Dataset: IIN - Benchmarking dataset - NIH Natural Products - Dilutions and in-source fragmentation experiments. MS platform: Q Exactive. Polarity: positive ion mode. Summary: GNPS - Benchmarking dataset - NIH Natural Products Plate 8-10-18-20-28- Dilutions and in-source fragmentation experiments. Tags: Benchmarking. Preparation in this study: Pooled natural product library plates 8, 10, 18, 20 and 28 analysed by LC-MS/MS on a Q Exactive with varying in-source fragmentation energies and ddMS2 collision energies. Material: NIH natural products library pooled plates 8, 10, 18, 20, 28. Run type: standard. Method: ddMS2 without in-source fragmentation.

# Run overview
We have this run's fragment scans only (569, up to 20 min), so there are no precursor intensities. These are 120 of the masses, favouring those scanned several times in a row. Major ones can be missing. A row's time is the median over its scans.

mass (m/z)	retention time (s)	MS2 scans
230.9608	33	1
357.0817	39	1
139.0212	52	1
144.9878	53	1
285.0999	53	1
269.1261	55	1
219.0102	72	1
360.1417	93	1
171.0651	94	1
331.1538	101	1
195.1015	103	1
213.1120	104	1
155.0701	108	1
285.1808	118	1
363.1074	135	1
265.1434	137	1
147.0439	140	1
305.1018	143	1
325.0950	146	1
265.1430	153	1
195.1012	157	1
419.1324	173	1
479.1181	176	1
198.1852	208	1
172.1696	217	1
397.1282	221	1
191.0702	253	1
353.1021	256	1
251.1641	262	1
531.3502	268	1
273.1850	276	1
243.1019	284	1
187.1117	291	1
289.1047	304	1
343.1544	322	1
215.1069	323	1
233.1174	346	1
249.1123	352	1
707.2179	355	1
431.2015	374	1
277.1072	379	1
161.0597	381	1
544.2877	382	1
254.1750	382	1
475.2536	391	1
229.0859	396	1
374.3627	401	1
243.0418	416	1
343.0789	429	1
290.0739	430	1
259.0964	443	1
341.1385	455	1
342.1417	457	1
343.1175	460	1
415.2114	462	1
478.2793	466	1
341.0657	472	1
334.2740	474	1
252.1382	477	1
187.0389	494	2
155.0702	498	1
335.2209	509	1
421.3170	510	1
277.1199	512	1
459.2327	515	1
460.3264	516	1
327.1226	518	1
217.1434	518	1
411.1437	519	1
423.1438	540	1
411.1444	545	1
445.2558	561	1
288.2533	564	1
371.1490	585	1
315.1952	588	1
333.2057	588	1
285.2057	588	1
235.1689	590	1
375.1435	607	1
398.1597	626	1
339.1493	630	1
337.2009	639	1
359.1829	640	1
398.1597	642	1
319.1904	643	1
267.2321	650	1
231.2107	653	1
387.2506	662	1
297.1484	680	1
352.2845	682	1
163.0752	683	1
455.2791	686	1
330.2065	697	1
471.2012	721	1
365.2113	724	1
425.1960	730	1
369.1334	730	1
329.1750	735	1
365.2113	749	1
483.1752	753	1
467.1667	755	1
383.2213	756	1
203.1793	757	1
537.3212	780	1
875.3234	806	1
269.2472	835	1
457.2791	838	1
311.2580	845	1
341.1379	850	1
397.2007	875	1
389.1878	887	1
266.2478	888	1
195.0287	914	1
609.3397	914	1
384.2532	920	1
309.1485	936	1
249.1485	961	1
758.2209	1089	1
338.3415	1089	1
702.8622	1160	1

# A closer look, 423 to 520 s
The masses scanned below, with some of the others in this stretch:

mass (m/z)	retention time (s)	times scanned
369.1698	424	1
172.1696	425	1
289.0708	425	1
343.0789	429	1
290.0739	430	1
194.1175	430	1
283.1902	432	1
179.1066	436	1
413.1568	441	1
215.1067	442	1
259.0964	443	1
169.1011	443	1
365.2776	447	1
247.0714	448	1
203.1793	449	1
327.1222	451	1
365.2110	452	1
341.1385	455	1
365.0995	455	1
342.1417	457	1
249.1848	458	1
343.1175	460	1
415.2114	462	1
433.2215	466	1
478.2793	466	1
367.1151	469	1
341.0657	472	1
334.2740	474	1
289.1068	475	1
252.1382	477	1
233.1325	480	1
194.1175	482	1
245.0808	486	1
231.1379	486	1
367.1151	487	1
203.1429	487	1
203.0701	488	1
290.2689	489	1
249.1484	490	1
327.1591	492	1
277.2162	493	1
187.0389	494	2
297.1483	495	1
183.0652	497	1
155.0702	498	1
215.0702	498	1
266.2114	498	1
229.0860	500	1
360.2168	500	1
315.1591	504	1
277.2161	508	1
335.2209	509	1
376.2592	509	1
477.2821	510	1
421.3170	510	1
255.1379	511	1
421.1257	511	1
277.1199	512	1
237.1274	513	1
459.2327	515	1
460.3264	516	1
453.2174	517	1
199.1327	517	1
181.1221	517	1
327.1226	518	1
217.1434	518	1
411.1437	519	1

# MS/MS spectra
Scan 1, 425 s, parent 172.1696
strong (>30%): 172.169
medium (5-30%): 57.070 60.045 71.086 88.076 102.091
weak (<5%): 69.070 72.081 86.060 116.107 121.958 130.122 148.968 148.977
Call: Tentatively the lipid FA 10:0 amide (C10H21NO, [M+H]+).
Peak assignments: 172.169 precursor | 116.107 C6H14NO+ (loss of C4H8) | 102.091 C5H12NO+ (loss of C5H10) | 88.076 C4H10NO+ (loss of C6H12) | 86.060 C4H8NO+ (loss of C6H14) | 72.081 C4H10N+ | 71.086 C5H11+ | 69.070 C5H9+ | 60.045 C2H6NO+ | 57.070 C4H9+

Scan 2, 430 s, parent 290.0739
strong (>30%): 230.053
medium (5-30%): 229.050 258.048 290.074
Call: The ion is C15H13O6+. The selected precursor is its M+1 isotope peak.

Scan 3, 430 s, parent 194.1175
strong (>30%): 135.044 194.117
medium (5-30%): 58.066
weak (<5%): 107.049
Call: [M]+ of C11H16NO2; best candidate, uncertain: (4-carboxyphenyl)methyl-trimethylazanium, C[N+](C)(C)Cc1ccc(C(=O)O)cc1.
Peak assignments: 194.117 precursor | 135.044 C8H7O2+ (loss of C3H9N) | 107.049 C7H7O+ (loss of C4H9NO) | 58.066 C3H8N+
Possible structures for C11H16NO2 [M]+ (probability): (4-carboxyphenyl)methyl-trimethylazanium, C[N+](C)(C)Cc1ccc(C(=O)O)cc1 0.58 | (3-carboxyphenyl)methyl-trimethylazanium, C[N+](C)(C)Cc1cccc(C(=O)O)c1 0.06 | not listed 0.36

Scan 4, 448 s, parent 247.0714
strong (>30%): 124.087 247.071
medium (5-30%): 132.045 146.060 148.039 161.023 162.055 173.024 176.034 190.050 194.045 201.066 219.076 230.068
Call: Tentative composition C12H11N2O4+.
Peak assignments: 247.071 precursor | 230.068 C12H10N2O3+• | 219.076 C11H11N2O3+ (loss of CO) | 201.066 C11H9N2O2+ (loss of CH2O2) | 194.045 C9H8NO4+ (loss of C3H3N) | 190.050 C10H8NO3+ (loss of C2H3NO) | 176.034 C9H6NO3+ (loss of C3H5NO) | 162.055 C9H8NO2+ (loss of C3H3NO2) | 161.023 C9H5O3+ (loss of C3H6N2O) | 148.039 C8H6NO2+ (loss of C4H5NO2) | 146.060 C9H8NO+ | 132.045 C8H6NO+

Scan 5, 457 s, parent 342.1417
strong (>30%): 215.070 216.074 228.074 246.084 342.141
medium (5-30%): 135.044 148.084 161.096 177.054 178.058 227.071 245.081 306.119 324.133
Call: The ion is C20H21O5+. The selected precursor is its M+1 isotope peak.

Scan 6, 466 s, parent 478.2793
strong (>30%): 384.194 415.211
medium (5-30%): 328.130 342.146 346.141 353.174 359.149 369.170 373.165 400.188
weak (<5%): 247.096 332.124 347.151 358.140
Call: [M+NH4]+ of C26H36O7; best candidate, uncertain: Marlignan J, CCOC1c2cc(OC)c(OC)c(OC)c2-c2c(cc(OC)c(OC)c2OC)CC(C)C1C.
Peak assignments: 415.211 C24H31O6+ | 400.188 C23H28O6+• | 384.194 C23H28O5+• | 346.141 C19H22O6+•
Possible structures for C26H36O7 [M+NH4]+ (probability): Marlignan J, CCOC1c2cc(OC)c(OC)c(OC)c2-c2c(cc(OC)c(OC)c2OC)CC(C)C1C 0.62 | not listed 0.38

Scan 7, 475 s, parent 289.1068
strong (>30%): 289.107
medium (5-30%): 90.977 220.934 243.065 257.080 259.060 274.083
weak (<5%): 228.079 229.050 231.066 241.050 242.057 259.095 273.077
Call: [M+H]+ of C16H16O5; best candidate, uncertain: 5,10-dimethoxy-2,2-dimethylpyrano[3,2-g]chromen-8-one, COc1c2c(c(OC)c3oc(=O)ccc13)OC(C)(C)C=C2. Class: Coumarins and derivatives.
Peak assignments: 289.107 precursor | 274.083 C15H14O5+• | 259.095 C15H15O4+ (loss of CH2O) | 259.060 C14H11O5+ (loss of C2H6) | 257.080 C15H13O4+ (loss of CH4O) | 243.065 C14H11O4+ (loss of C2H6O) | 242.057 C14H10O4+• | 241.050 C14H9O4+ | 231.066 C13H11O4+ (loss of C3H6O) | 229.050 C13H9O4+ (loss of C3H8O)
Possible structures for C16H16O5 [M+H]+ (probability): 5,10-dimethoxy-2,2-dimethylpyrano[3,2-g]chromen-8-one, COc1c2c(c(OC)c3oc(=O)ccc13)OC(C)(C)C=C2 0.54 | not listed 0.46

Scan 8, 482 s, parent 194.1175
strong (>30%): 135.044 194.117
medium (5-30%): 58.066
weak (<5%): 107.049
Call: [M]+ of C11H16NO2; best candidate, uncertain: (4-carboxyphenyl)methyl-trimethylazanium, C[N+](C)(C)Cc1ccc(C(=O)O)cc1.
Peak assignments: 194.117 precursor | 135.044 C8H7O2+ (loss of C3H9N) | 58.066 C3H8N+
Possible structures for C11H16NO2 [M]+ (probability): (4-carboxyphenyl)methyl-trimethylazanium, C[N+](C)(C)Cc1ccc(C(=O)O)cc1 0.58 | (3-carboxyphenyl)methyl-trimethylazanium, C[N+](C)(C)Cc1cccc(C(=O)O)c1 0.06 | not listed 0.36

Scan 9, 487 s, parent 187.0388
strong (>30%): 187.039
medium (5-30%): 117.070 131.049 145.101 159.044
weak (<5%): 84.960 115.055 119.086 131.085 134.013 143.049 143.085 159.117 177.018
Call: Ion C11H7O3+, likely [M+H]+ of C11H6O3; structure open.
Peak assignments: 187.039 precursor | 159.044 C10H7O2+ (loss of CO) | 143.049 C10H7O+ (loss of CO2) | 131.049 C9H7O+ (loss of C2O2) | 115.055 C9H7+ (loss of C2O3)
Possible structures for C11H6O3 [M+H]+ (probability): Psoralen, O=c1ccc2cc3ccoc3cc2o1 0.16 | angelicin, O=c1ccc2ccc3occc3c2o1 0.10 | Pseudoisopsoralen, O=c1ccc2ccc3ccoc3c2o1 0.09 | pyrano[3,2-b][1]benzofuran-2-one, O=c1ccc2oc3ccccc3c2o1 0.05 | furo[2,3-g]chromen-6-one, O=c1ccc2cc3occc3cc2o1 0.04 | not listed 0.56

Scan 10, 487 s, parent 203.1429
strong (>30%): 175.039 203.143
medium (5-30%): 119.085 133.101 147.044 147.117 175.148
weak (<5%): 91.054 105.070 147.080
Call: Tentative composition C14H19O+.

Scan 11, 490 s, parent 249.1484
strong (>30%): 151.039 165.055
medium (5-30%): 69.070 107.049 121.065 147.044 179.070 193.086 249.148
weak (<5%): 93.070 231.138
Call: The ion is C15H21O3+. Class: Prenol lipids.
Peak assignments: 249.148 precursor | 193.086 C11H13O3+ (loss of C4H8) | 179.070 C10H11O3+ (loss of C5H10) | 165.055 C9H9O3+ (loss of C6H12) | 151.039 C8H7O3+ (loss of C7H14) | 147.044 C9H7O2+ | 121.065 C8H9O+ | 107.049 C7H7O+ | 69.070 C5H9+

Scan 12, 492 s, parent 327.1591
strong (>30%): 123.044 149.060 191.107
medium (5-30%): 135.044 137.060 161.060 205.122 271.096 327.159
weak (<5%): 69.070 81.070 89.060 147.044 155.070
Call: Level 3: C20H22O4 | [M+H]+ | Preglabridin or isomer | CC(C)=CCc1c(O)ccc2c1OCC(c1ccc(O)cc1O)C2. Belongs to Phenylpropanoids and polyketides > Isoflavonoids.
Peak assignments: 327.159 precursor | 271.096 C16H15O4+ (loss of C4H8) | 191.107 C12H15O2+ | 161.060 C10H9O2+ | 149.060 C9H9O2+ | 147.044 C9H7O2+ | 137.060 C8H9O2+ | 135.044 C8H7O2+ | 123.044 C7H7O2+

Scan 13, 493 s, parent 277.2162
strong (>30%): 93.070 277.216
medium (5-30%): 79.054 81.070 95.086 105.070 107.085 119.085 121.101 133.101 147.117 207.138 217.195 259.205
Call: The ion is C18H29O2+. Class: Fatty Acyls.
Peak assignments: 277.216 precursor | 259.205 C18H27O+ (loss of H2O) | 217.195 C16H25+ (loss of C2H4O2) | 207.138 C13H19O2+ (loss of C5H10) | 147.117 C11H15+ | 133.101 C10H13+ | 121.101 C9H13+ | 119.085 C9H11+ | 107.085 C8H11+ | 105.070 C8H9+ | 95.086 C7H11+ | 93.070 C7H9+ | 81.070 C6H9+ | 79.054 C6H7+

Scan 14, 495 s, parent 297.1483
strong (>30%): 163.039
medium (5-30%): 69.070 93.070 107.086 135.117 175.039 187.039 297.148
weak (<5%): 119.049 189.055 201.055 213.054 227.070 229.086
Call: The ion is C19H21O3+. Class: Prenol lipids.
Peak assignments: 297.148 precursor | 229.086 C14H13O3+ (loss of C5H8) | 187.039 C11H7O3+ | 175.039 C10H7O3+ | 163.039 C9H7O3+ | 135.117 C10H15+ | 119.049 C8H7O+ | 107.086 C8H11+ | 93.070 C7H9+ | 69.070 C5H9+
Possible structures for C19H22O4 [M+H-H2O]+ (probability): Anisocoumarin h, CC(C)=CC(O)CC(C)=CCOc1ccc2ccc(=O)oc2c1 0.25 | 7-(4-hydroxy-3,7-dimethylocta-2,6-dienoxy)chromen-2-one, CC(C)=CCC(O)C(C)=CCOc1ccc2ccc(=O)oc2c1 0.19 | CC(C)=CCCC(=CCOc1ccc2ccc(=O)oc2c1)CO (in silico) 0.09 | C=C(C)C(O)CCC(C)=CCOc1ccc2ccc(=O)oc2c1 0.04 | CC(=CCOc1ccc2ccc(=O)oc2c1)CC=CC(C)(C)O 0.04 | not listed 0.39

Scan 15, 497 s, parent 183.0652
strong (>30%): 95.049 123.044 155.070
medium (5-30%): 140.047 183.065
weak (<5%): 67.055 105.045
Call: Syringaldehyde, C9H10O4, [M+H]+, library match (level 2). SMILES COc1cc(C=O)cc(OC)c1O.
Peak assignments: 183.065 precursor | 155.070 C8H11O3+ (loss of CO) | 140.047 C7H8O3+• | 123.044 C7H7O2+ (loss of C2H4O2) | 95.049 C6H7O+ (loss of C3H4O3) | 67.055 C5H7+

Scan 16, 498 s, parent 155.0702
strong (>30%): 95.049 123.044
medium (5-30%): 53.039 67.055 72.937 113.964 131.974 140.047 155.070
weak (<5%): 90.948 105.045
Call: The ion is C8H11O3+. May be an in-source fragment.
Peak assignments: 155.070 precursor | 140.047 C7H8O3+• | 123.044 C7H7O2+ (loss of CH4O) | 95.049 C6H7O+ (loss of C2H4O2) | 67.055 C5H7+ (loss of C3H4O3) | 53.039 C4H5+

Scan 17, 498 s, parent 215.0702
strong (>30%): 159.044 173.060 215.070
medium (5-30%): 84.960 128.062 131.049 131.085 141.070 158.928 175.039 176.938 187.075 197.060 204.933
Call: The ion is C13H11O3+.
Peak assignments: 215.070 precursor | 197.060 C13H9O2+ (loss of H2O) | 187.075 C12H11O2+ (loss of CO) | 175.039 C10H7O3+ (loss of C3H4) | 173.060 C11H9O2+ (loss of C2H2O) | 159.044 C10H7O2+ (loss of C3H4O) | 141.070 C11H9+ (loss of C2H2O3) | 131.085 C10H11+ (loss of C3O3) | 131.049 C9H7O+ (loss of C4H4O2)

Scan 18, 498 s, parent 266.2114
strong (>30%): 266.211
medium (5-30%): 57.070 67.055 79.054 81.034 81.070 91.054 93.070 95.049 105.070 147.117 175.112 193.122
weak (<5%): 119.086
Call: Ion C16H28NO2+, likely [M+H]+ of C16H27NO2; structure open.
Peak assignments: 266.211 precursor | 193.122 C12H17O2+ (loss of C4H11N) | 147.117 C11H15+ | 119.086 C9H11+ | 105.070 C8H9+ | 95.049 C6H7O+ | 93.070 C7H9+ | 91.054 C7H7+ | 81.070 C6H9+ | 81.034 C5H5O+ | 79.054 C6H7+ | 67.055 C5H7+ | 57.070 C4H9+

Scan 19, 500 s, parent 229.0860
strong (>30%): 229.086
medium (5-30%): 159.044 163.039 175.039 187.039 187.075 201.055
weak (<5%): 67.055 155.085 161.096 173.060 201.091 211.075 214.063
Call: The ion is C14H13O3+. Class: Coumarins and derivatives.
Peak assignments: 229.086 precursor | 214.063 C13H10O3+• | 211.075 C14H11O2+ (loss of H2O) | 201.091 C13H13O2+ (loss of CO) | 201.055 C12H9O3+ (loss of C2H4) | 187.075 C12H11O2+ (loss of C2H2O) | 187.039 C11H7O3+ (loss of C3H6) | 175.039 C10H7O3+ (loss of C4H6) | 173.060 C11H9O2+ (loss of C3H4O) | 163.039 C9H7O3+ (loss of C5H6) | 159.044 C10H7O2+ (loss of C4H6O) | 155.085 C12H11+ (loss of C2H2O3) | 67.055 C5H7+

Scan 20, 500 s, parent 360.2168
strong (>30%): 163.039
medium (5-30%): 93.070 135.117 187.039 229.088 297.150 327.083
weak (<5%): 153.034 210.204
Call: The ion is C21H30NO4+.
Peak assignments: 187.039 C11H7O3+ | 163.039 C9H7O3+ | 135.117 C10H15+ | 93.070 C7H9+

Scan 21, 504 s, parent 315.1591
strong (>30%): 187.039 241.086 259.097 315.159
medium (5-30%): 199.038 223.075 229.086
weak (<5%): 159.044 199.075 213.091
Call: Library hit: 2-(2-hydroxypropan-2-yl)-9-(3-methylbut-2-enyl)-2,3-dihydrofuro[3,2-g]chromen-7-one; C19H22O4; [M+H]+; CC(C)=CCc1c2c(cc3ccc(=O)oc13)CC(C(C)(C)O)O2. Compound class: Phenylpropanoids and polyketides > Coumarins and derivatives.
Peak assignments: 315.159 precursor | 259.097 C15H15O4+ (loss of C4H8) | 241.086 C15H13O3+ (loss of C4H10O) | 229.086 C14H13O3+ (loss of C5H10O) | 213.091 C14H13O2+ | 187.039 C11H7O3+

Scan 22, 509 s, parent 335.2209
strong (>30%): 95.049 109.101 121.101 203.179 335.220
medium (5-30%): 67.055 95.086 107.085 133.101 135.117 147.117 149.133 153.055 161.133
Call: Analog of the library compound (CC1=CCC(C(C)(C)O)CCC(C)=CCCC(C(=O)O)=CCC1); mass difference +13.9793, +O -H2. So [M+H]+ of C20H30O4. Treat the relationship as a lead only.
Peak assignments: 335.220 precursor | 161.133 C12H17+ | 153.055 C8H9O3+ | 149.133 C11H17+ | 147.117 C11H15+ | 135.117 C10H15+ | 133.101 C10H13+ | 121.101 C9H13+ | 109.101 C8H13+ | 107.085 C8H11+ | 95.086 C7H11+ | 95.049 C6H7O+ | 67.055 C5H7+

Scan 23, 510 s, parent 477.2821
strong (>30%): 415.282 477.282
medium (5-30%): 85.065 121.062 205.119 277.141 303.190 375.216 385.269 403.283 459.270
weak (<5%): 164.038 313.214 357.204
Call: Ion C25H42NaO7+, likely [M+Na]+ of C25H42O7; structure open.
Peak assignments: 477.282 precursor | 415.282 C24H40NaO4+ (loss of CH2O3) | 403.283 C25H39O4+ | 375.216 C22H31O5+ | 357.204 C20H30NaO4+ | 313.214 C19H30NaO2+ | 277.141 C14H22NaO4+ | 205.119 C11H18NaO2+ | 121.062 C6H10NaO+ | 85.065 C5H9O+
Possible structures for C25H42O7 [M+Na]+ (probability): CC=C(C)C(O)C(C)C=C(C)C(O)C(C)C=C(C)C(O)C(C)C=C(C)C(O)C(O)C(=O)O 0.31 | GEX1Q4, COC(C(C)O)C(C)C1OC1(C)CC(C)C=CC=C(CO)C1OC(CC(=O)O)CCC1C 0.05 | GEX1Q1, COC(C(C)O)C(C)C1OC1(C)CC(C)C=CC=C(C)C1OC(CC(=O)O)CC(O)C1C 0.04 | not listed 0.60

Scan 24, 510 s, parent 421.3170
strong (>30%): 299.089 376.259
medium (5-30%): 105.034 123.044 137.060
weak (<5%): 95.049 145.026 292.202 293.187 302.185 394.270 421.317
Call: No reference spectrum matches. No confident formula. Neutral losses: C2H7N to 376.259. Small ions: 137.060 C8H9O2+, 123.044 C7H7O2+.

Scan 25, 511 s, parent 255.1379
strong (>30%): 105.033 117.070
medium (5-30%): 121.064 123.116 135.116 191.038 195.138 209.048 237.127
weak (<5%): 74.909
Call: The ion is C17H19O2+. Class: Organooxygen compounds.
Peak assignments: 237.127 C17H17O+ (loss of H2O) | 135.116 C10H15+ | 123.116 C9H15+ | 121.064 C8H9O+ | 117.070 C9H9+ | 105.033 C7H5O+

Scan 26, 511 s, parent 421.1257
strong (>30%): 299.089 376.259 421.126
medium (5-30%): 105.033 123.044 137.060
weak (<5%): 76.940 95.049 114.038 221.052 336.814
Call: The ion is C22H22NaO7+.
Peak assignments: 421.126 precursor | 299.089 C15H16NaO5+ | 137.060 C8H9O2+ | 123.044 C7H7O2+ | 105.033 C7H5O+ | 95.049 C6H7O+

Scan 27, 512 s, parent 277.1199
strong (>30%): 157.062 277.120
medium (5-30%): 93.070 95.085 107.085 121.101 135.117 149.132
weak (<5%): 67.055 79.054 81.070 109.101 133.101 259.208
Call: [M+Na]+ of C17H18O2; best candidate, uncertain: 1-Pentanone, 3-hydroxy-1,5-diphenyl-, O=C(CC(O)CCc1ccccc1)c1ccccc1. Another ion of the same compound would help confirm this.
Peak assignments: 277.120 precursor | 157.062 C9H10NaO+ | 135.117 C10H15+ | 133.101 C10H13+ | 121.101 C9H13+ | 109.101 C8H13+ | 107.085 C8H11+ | 95.085 C7H11+ | 93.070 C7H9+ | 81.070 C6H9+ | 79.054 C6H7+ | 67.055 C5H7+

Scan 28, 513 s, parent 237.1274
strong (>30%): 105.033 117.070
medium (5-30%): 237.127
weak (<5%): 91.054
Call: The ion is C17H17O+.
Peak assignments: 237.127 precursor | 117.070 C9H9+ | 105.033 C7H5O+

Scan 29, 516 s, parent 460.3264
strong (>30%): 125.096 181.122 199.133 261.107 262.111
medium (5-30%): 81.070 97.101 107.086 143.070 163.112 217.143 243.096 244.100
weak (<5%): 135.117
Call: Ion C24H46NO7+, likely [M+NH4]+ of C24H42O7; structure open. Class: Carboxylic acids and derivatives.
Peak assignments: 217.143 C11H21O4+ | 199.133 C11H19O3+ | 181.122 C11H17O2+ | 163.112 C11H15O+ | 143.070 C7H11O3+ | 135.117 C10H15+ | 125.096 C8H13O+ | 107.086 C8H11+ | 97.101 C7H13+ | 81.070 C6H9+
Possible structures for C24H42O7 [M+NH4]+ (probability): ethyl homononactyl homononactate, CCOC(=O)C(C)C1CCC(CC(CC)OC(=O)C(C)C2CCC(CC(O)CC)O2)O1 0.41 | not listed 0.59

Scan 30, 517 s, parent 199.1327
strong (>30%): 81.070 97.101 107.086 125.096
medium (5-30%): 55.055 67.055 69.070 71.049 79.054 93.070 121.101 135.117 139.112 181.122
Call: The ion is C11H19O3+.
Peak assignments: 181.122 C11H17O2+ (loss of H2O) | 139.112 C9H15O+ (loss of C2H4O2) | 135.117 C10H15+ (loss of CH2O2 + H2O) | 125.096 C8H13O+ (loss of C3H6O2) | 121.101 C9H13+ (loss of C2H6O3) | 107.086 C8H11+ (loss of C3H8O3) | 97.101 C7H13+ | 93.070 C7H9+ | 81.070 C6H9+ | 79.054 C6H7+ | 71.049 C4H7O+ | 69.070 C5H9+ | 67.055 C5H7+ | 55.055 C4H7+

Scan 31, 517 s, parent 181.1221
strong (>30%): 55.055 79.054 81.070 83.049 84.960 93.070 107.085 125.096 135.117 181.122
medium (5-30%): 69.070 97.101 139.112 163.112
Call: The ion is C11H17O2+.
Peak assignments: 181.122 precursor | 163.112 C11H15O+ (loss of H2O) | 139.112 C9H15O+ (loss of C2H2O) | 135.117 C10H15+ (loss of CH2O2) | 125.096 C8H13O+ (loss of C3H4O) | 107.085 C8H11+ (loss of C3H6O2) | 97.101 C7H13+ (loss of C4H4O2) | 93.070 C7H9+ (loss of C4H8O2) | 83.049 C5H7O+ (loss of C6H10O) | 81.070 C6H9+ | 79.054 C6H7+ | 69.070 C5H9+ | 55.055 C4H7+

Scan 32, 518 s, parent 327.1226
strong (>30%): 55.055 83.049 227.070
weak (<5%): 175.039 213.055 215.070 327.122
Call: The ion is C19H19O5+. Class: Coumarins and derivatives.
Peak assignments: 327.122 precursor | 227.070 C14H11O3+ | 83.049 C5H7O+ | 55.055 C4H7+
Possible structures for C19H20O6 [M+H-H2O]+ (probability): Lasepitin, CC=C(C)C(=O)OC1c2c(ccc3ccc(=O)oc23)OC(C)(C)C1O 0.10 | Isolaserpitin, CC=C(C)C(=O)OC1C(O)c2c(ccc3ccc(=O)oc23)OC1(C)C 0.04 | CC(C)=CC(=O)OC1C(O)c2c(ccc3ccc(=O)oc23)OC1(C)C 0.03 | not listed 0.83

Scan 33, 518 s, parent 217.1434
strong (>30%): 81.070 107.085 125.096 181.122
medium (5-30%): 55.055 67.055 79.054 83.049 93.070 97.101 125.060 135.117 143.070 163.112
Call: The ion is C11H21O4+. Class: Oxolanes.
Peak assignments: 181.122 C11H17O2+ (loss of 2 H2O) | 163.112 C11H15O+ (loss of 3 H2O) | 143.070 C7H11O3+ (loss of C4H10O) | 135.117 C10H15+ | 125.096 C8H13O+ (loss of C3H8O3) | 107.085 C8H11+ | 97.101 C7H13+ | 93.070 C7H9+ | 83.049 C5H7O+ | 81.070 C6H9+ | 79.054 C6H7+ | 67.055 C5H7+ | 55.055 C4H7+

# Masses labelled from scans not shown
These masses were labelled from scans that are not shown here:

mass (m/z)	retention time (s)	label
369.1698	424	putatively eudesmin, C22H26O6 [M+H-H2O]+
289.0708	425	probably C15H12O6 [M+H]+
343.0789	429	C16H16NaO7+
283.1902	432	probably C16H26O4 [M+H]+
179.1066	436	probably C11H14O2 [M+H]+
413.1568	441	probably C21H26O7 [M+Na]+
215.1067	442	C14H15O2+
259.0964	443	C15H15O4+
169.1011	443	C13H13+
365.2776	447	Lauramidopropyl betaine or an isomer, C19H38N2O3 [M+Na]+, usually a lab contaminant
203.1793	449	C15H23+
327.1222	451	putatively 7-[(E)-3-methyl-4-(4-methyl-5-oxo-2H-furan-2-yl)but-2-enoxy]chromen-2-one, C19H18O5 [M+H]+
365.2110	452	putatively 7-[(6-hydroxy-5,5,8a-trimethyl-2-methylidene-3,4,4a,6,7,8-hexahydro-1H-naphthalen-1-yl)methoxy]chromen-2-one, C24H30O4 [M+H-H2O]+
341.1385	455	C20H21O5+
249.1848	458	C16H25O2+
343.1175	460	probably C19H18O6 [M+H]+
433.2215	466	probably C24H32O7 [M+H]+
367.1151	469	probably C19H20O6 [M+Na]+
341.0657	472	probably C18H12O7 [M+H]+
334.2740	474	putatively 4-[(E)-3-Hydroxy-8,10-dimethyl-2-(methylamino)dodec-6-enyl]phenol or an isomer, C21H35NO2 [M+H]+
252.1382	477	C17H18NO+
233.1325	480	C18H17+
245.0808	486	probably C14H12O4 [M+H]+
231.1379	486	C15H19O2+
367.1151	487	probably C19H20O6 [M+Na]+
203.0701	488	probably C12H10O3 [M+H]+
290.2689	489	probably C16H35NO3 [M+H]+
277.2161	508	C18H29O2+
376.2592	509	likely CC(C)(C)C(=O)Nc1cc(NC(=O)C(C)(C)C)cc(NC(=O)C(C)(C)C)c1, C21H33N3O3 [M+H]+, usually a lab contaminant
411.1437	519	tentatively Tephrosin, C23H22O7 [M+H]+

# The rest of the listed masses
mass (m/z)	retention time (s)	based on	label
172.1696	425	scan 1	tentatively FA 10:0 amide, C10H21NO [M+H]+
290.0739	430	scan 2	perhaps an isotope peak of C15H13O6+
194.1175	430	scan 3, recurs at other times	tentatively (4-carboxyphenyl)methyl-trimethylazanium, C11H16NO2 [M]+, usually a lab contaminant (perhaps background, or a peak's tail)
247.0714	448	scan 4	tentatively C12H11N2O4+
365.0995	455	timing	probably [M+Na]+ of the molecule that gives 343.1175 (C19H18O6)
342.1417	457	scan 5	perhaps an isotope peak of C20H21O5+
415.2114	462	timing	probably [M+H-H2O]+ of the molecule that gives 433.2215 (C24H32O7)
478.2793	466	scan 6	tentatively Marlignan J, C26H36O7 [M+NH4]+
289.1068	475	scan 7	tentatively 5,10-dimethoxy-2,2-dimethylpyrano[3,2-g]chromen-8-one, C16H16O5 [M+H]+
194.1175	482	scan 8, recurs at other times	tentatively (4-carboxyphenyl)methyl-trimethylazanium, C11H16NO2 [M]+, usually a lab contaminant (perhaps background, or a peak's tail)
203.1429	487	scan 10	tentatively C14H19O+
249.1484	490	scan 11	C15H21O3+
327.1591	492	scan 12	tentatively Preglabridin or an isomer, C20H22O4 [M+H]+
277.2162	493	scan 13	C18H29O2+
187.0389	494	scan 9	probably C11H6O3 [M+H]+
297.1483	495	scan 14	C19H21O3+
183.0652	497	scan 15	putatively Syringaldehyde, C9H10O4 [M+H]+
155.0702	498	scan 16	C8H11O3+
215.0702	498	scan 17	C13H11O3+
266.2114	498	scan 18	probably C16H27NO2 [M+H]+
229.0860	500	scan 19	C14H13O3+
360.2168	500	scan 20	C21H30NO4+
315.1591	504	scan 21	putatively 2-(2-hydroxypropan-2-yl)-9-(3-methylbut-2-enyl)-2,3-dihydrofuro[3,2-g]chromen-7-one, C19H22O4 [M+H]+
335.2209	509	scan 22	probably C20H30O4 [M+H]+
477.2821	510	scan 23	probably C25H42O7 [M+Na]+
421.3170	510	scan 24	no label
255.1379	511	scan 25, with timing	probably [M+H]+ of the molecule that gives 277.1199 (tentatively 1-Pentanone, 3-hydroxy-1,5-diphenyl-)
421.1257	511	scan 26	C22H22NaO7+
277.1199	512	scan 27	tentatively 1-Pentanone, 3-hydroxy-1,5-diphenyl-, C17H18O2 [M+Na]+
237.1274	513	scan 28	C17H17O+
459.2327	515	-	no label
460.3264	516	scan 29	probably C24H42O7 [M+NH4]+
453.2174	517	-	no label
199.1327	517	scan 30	C11H19O3+
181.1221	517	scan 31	C11H17O2+
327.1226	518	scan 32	C19H19O5+
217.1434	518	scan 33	C11H21O4+

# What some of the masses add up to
- At 460 s, 2 masses probably come from one molecule, C19H18O6: 343.1175 [M+H]+ and 365.0995 [M+Na]+.
- At 466 s, 2 masses probably come from one molecule, C24H32O7: 433.2215 [M+H]+ and 415.2114 [M+H-H2O]+.
- At 512 s, 2 masses probably come from one molecule, tentatively 1-Pentanone, 3-hydroxy-1,5-diphenyl- (C17H18O2): 277.1199 [M+Na]+ and 255.1379 [M+H]+.